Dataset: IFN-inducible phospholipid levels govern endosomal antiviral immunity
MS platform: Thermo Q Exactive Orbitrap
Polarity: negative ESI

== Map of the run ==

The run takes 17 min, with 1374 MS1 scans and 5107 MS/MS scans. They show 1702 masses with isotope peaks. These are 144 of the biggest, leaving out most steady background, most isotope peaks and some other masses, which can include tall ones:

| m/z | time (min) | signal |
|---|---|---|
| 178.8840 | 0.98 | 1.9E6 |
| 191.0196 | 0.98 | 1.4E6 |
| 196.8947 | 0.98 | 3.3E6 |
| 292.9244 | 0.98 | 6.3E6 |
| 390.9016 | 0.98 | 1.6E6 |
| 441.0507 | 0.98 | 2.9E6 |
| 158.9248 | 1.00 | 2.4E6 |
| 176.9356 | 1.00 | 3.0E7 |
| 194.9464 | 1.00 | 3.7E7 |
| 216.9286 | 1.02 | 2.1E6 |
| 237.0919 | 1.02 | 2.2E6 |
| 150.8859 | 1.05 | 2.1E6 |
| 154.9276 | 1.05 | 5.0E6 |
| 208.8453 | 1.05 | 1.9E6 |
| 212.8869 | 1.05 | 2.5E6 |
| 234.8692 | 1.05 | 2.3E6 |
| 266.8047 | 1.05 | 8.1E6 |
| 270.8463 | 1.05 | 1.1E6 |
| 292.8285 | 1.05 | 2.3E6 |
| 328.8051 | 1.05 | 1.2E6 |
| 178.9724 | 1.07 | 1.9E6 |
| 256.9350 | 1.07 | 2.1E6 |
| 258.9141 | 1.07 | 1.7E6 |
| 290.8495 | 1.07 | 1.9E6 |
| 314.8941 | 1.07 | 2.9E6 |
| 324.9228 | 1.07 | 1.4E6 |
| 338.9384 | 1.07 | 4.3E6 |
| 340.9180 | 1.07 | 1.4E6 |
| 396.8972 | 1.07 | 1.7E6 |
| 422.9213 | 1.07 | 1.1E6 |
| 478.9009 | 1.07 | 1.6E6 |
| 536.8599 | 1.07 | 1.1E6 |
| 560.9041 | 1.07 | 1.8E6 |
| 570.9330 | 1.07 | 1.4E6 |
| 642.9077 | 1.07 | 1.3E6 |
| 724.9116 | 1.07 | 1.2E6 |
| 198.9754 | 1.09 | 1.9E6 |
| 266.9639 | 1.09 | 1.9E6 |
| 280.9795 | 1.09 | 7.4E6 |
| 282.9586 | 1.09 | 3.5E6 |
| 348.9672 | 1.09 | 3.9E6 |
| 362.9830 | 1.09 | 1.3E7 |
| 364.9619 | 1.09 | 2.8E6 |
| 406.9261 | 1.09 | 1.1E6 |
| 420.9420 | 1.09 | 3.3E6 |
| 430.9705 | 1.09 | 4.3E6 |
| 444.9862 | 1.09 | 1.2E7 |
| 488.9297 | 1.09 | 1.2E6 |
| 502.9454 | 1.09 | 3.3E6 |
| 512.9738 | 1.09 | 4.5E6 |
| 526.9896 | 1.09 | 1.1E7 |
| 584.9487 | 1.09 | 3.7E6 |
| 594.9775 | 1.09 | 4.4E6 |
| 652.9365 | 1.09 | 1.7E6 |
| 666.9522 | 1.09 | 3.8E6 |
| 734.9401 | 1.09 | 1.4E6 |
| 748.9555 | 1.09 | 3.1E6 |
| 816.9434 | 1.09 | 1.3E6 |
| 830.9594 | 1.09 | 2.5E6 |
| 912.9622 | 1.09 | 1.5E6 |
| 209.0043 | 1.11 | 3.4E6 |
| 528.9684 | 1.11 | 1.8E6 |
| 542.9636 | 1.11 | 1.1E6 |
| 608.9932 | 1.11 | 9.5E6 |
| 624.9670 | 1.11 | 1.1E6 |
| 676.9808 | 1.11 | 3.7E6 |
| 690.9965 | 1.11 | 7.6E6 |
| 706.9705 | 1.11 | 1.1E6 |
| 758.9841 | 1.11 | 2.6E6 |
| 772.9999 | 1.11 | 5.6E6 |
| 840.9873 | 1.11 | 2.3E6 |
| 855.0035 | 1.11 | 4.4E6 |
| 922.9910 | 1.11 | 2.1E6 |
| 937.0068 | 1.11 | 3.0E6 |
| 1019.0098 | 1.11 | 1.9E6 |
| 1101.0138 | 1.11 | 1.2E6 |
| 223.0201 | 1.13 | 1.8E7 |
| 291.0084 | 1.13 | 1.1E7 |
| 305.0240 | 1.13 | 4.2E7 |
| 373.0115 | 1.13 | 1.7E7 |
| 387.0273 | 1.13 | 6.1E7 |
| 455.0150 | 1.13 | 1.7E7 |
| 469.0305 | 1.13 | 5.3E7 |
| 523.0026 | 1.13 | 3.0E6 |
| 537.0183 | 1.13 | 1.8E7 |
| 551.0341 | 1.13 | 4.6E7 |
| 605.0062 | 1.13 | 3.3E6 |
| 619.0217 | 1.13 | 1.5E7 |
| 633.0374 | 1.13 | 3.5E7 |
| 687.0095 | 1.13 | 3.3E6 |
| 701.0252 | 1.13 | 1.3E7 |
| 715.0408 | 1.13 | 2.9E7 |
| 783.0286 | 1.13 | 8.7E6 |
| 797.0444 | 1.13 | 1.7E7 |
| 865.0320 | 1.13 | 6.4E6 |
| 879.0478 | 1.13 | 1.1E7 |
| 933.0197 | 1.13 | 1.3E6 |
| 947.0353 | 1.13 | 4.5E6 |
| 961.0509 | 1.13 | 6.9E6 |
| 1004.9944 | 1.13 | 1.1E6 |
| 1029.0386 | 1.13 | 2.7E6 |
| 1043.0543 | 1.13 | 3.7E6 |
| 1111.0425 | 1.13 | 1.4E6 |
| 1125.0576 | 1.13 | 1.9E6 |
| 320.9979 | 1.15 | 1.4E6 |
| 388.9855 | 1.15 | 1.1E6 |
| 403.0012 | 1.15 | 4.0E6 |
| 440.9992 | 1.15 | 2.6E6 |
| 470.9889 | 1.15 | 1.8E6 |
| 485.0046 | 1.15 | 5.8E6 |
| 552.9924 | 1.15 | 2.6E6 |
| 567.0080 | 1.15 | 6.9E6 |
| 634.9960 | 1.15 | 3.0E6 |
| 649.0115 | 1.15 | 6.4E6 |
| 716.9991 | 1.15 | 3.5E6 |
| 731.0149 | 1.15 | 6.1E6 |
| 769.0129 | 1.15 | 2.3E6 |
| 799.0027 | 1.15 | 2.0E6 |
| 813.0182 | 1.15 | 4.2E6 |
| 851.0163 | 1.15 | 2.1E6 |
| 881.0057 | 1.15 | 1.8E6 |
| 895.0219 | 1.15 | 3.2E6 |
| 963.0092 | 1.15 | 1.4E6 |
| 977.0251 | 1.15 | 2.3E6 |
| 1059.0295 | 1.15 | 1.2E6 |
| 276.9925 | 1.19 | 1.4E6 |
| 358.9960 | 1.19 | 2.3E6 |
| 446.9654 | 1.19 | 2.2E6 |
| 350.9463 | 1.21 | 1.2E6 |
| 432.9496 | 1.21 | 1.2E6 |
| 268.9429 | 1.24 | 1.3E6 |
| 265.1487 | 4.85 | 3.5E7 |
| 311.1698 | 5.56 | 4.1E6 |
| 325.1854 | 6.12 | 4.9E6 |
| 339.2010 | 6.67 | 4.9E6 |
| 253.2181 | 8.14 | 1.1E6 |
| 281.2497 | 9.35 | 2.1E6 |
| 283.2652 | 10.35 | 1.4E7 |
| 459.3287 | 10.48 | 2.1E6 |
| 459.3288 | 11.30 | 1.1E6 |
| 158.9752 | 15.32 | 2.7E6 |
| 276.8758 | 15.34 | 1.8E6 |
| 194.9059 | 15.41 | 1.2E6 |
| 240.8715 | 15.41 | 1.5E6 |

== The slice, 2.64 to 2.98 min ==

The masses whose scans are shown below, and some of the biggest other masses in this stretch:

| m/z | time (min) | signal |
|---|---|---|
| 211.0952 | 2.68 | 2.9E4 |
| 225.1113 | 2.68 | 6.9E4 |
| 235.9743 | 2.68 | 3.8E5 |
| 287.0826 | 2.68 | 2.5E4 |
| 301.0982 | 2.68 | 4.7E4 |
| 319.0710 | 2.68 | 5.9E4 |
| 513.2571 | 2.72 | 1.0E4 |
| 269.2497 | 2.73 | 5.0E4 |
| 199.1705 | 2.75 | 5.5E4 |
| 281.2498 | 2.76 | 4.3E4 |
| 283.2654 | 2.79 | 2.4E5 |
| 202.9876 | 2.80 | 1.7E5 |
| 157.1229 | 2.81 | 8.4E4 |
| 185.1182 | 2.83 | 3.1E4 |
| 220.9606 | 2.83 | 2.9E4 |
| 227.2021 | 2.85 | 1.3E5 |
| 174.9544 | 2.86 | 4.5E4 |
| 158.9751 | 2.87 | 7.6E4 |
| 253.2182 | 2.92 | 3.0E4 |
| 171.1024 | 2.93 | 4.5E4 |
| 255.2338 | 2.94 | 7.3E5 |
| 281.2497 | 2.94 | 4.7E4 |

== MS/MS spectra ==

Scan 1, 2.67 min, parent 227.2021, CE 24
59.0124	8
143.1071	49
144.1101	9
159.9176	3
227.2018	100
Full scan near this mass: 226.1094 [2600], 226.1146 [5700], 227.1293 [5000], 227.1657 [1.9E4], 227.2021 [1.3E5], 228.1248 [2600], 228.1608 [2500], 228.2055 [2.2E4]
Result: Best ion formula, uncertain: C14H27O2-. Likely class: Fatty Acyls.
Structure candidates for C14H28O2 [M-H]-, most likely first: 25% Hexyl octanoate, CCCCCCCC(=O)OCCCCCC | 75% not listed
Peak formulas, by exact mass: 227.2018 C14H27O2- (precursor) | 143.1071 C8H15O2-

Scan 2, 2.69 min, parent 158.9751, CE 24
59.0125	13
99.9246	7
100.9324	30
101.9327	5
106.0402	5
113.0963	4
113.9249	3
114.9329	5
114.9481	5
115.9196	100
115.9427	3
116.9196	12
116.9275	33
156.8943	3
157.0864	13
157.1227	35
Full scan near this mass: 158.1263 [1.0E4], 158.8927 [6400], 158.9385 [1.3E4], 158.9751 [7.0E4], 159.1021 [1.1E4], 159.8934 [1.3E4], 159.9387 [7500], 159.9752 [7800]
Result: Reads as inorganic or metal-containing ion.

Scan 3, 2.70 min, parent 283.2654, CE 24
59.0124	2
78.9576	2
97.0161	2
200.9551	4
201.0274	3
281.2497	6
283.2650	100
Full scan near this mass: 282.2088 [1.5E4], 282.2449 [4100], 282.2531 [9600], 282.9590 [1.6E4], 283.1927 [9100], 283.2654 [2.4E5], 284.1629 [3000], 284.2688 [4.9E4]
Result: Ion C18H35O2-, likely [M-H]- of C18H36O2; structure open.

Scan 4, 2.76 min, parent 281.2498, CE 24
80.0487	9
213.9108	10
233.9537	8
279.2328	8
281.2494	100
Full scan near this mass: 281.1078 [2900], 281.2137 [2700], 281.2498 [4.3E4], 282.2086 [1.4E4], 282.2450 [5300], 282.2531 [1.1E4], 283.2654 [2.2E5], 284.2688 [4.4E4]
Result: Best ion formula, uncertain: C18H33O2-. A better scan would help confirm this.

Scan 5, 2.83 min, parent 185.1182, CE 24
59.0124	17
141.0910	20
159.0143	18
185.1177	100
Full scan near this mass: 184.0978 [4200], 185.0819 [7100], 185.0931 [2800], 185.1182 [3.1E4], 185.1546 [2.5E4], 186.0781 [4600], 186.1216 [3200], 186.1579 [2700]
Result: Best ion formula, uncertain: C10H17O3-. A better scan would help confirm this. The spectrum may be mixed.

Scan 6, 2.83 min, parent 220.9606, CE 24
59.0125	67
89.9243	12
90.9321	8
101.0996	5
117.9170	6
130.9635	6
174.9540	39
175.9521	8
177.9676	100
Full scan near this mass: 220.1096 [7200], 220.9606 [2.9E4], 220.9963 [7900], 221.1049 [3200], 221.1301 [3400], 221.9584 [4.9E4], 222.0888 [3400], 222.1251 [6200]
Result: Reads as inorganic or metal-containing ion.

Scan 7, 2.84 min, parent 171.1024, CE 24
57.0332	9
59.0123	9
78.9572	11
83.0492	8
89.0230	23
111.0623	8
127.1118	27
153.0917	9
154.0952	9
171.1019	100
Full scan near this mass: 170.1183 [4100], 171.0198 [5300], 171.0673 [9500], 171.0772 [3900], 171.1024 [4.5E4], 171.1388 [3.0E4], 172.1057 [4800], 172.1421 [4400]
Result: Best ion formula, uncertain: C9H15O3-. The spectrum may be mixed.

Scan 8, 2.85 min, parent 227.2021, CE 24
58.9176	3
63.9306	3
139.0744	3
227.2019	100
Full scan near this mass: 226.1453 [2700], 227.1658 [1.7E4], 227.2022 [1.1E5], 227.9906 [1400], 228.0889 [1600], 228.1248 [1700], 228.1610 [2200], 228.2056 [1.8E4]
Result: Ion formula C14H27O2-; adduct and structure open. A better scan would help confirm this.

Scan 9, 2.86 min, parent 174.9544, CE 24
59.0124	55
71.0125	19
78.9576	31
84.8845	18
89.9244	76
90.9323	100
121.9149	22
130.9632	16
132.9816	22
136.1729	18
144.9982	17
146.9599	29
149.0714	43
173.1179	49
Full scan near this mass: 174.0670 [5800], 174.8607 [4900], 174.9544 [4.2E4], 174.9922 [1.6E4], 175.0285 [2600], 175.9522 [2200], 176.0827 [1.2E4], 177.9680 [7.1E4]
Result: Reads as inorganic or metal-containing ion. A better scan would help confirm this.

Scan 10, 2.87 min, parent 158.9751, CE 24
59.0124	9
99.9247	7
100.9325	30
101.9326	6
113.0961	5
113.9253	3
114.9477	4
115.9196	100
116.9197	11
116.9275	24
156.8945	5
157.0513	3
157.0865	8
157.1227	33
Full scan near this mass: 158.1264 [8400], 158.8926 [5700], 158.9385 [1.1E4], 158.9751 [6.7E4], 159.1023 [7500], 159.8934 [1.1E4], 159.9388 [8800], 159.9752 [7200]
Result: Reads as inorganic or metal-containing ion.

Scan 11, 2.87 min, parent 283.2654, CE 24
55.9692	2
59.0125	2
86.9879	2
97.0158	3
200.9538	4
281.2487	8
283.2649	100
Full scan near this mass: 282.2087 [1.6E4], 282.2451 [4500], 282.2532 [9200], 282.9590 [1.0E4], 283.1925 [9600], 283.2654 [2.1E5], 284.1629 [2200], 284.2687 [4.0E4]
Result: Ion C18H35O2-, likely [M-H]- of C18H36O2; structure open.

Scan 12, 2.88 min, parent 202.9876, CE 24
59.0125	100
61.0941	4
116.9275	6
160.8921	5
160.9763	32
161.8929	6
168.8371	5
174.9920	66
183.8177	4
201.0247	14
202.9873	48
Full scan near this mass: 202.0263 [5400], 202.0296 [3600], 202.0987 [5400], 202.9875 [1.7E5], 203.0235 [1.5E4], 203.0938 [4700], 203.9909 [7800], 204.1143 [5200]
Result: Neutral losses: CO to 174.9920, C2H2O to 160.9763. Ranked ion formulas (unconfirmed): C3H9O6P2- 0.65. The first would be C3H10O6P2 as [M-H]-. Under C3H9O6P2-: assigned ions: 174.9920 C2H9O5P2-, 160.9763 CH7O5P2-, 59.0125 C2H3O2-. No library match.

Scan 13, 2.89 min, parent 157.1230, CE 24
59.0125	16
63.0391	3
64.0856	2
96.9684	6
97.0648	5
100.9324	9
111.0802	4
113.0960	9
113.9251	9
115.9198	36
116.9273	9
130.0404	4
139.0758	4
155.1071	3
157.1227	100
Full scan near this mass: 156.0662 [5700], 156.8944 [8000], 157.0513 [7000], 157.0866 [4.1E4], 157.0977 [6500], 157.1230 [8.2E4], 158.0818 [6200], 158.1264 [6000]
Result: Neutral losses: C2H6O to 111.0802. No confident formula. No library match.

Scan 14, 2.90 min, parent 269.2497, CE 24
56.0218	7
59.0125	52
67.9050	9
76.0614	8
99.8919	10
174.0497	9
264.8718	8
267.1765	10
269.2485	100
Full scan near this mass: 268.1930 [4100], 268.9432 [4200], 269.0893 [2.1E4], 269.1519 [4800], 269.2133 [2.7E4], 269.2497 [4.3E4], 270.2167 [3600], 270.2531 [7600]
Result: Ion formula C17H33O2-; adduct and structure open. A better scan would help confirm this. The spectrum may be mixed.

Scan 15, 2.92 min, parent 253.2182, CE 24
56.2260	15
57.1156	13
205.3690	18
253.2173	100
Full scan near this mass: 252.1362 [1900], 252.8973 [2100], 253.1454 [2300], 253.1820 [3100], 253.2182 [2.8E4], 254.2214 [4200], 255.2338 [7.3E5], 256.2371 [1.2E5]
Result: Best ion formula, uncertain: C16H29O2-. A better scan would help confirm this.

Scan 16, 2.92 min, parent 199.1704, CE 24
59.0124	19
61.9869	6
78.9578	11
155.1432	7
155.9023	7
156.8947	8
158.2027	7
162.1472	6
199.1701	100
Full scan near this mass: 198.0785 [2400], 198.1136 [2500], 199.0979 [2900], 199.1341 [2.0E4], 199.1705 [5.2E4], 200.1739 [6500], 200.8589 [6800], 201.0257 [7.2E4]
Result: Best ion formula, uncertain: C12H23O2-. A better scan would help confirm this.

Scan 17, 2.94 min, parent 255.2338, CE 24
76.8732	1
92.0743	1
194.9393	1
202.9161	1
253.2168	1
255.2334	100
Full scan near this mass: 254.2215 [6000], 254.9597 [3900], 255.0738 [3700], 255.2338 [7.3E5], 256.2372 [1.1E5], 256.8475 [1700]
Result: Best ion formula, uncertain: C16H31O2-.

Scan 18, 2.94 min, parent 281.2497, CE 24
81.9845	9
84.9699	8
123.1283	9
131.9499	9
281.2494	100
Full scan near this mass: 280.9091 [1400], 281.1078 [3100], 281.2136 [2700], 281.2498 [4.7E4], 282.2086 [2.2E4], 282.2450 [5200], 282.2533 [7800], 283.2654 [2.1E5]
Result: Ion formula C18H33O2-; adduct and structure open. A better scan would help confirm this.

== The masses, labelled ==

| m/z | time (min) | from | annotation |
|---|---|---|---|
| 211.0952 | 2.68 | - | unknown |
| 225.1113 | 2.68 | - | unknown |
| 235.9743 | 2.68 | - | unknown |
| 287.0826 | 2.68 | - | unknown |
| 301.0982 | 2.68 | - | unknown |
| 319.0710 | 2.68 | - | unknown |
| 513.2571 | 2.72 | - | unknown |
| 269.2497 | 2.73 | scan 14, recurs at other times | probably C17H33O2- (the spectrum may be mixed) (perhaps background, or a peak's tail) |
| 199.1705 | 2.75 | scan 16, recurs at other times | tentatively C12H23O2- (perhaps background, or a peak's tail) |
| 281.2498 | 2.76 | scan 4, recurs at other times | tentatively C18H33O2- (perhaps background, or a peak's tail) |
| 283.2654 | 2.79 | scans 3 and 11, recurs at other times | probably C18H36O2 [M-H]- (perhaps background, or a peak's tail) |
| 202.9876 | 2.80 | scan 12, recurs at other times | unknown (perhaps background, or a peak's tail) |
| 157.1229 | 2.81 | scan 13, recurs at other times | unknown (perhaps background, or a peak's tail) |
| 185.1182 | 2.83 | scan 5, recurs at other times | tentatively C10H17O3- (the spectrum may be mixed) (perhaps background, or a peak's tail) |
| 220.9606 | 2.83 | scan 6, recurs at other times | probably an inorganic or metal-containing ion (perhaps background, or a peak's tail) |
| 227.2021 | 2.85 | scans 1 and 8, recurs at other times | tentatively C14H27O2- (perhaps background, or a peak's tail) |
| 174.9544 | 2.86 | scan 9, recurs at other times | probably an inorganic or metal-containing ion (perhaps background, or a peak's tail) |
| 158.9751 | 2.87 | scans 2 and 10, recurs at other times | probably an inorganic or metal-containing ion (perhaps background, or a peak's tail) |
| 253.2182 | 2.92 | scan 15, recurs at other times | tentatively C16H29O2- (perhaps background, or a peak's tail) |
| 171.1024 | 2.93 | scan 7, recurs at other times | tentatively C9H15O3- (the spectrum may be mixed) (perhaps background, or a peak's tail) |
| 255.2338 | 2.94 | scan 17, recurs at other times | tentatively C16H31O2- (perhaps background, or a peak's tail) |
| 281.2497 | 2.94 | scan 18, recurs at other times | probably C18H33O2- (perhaps background, or a peak's tail) |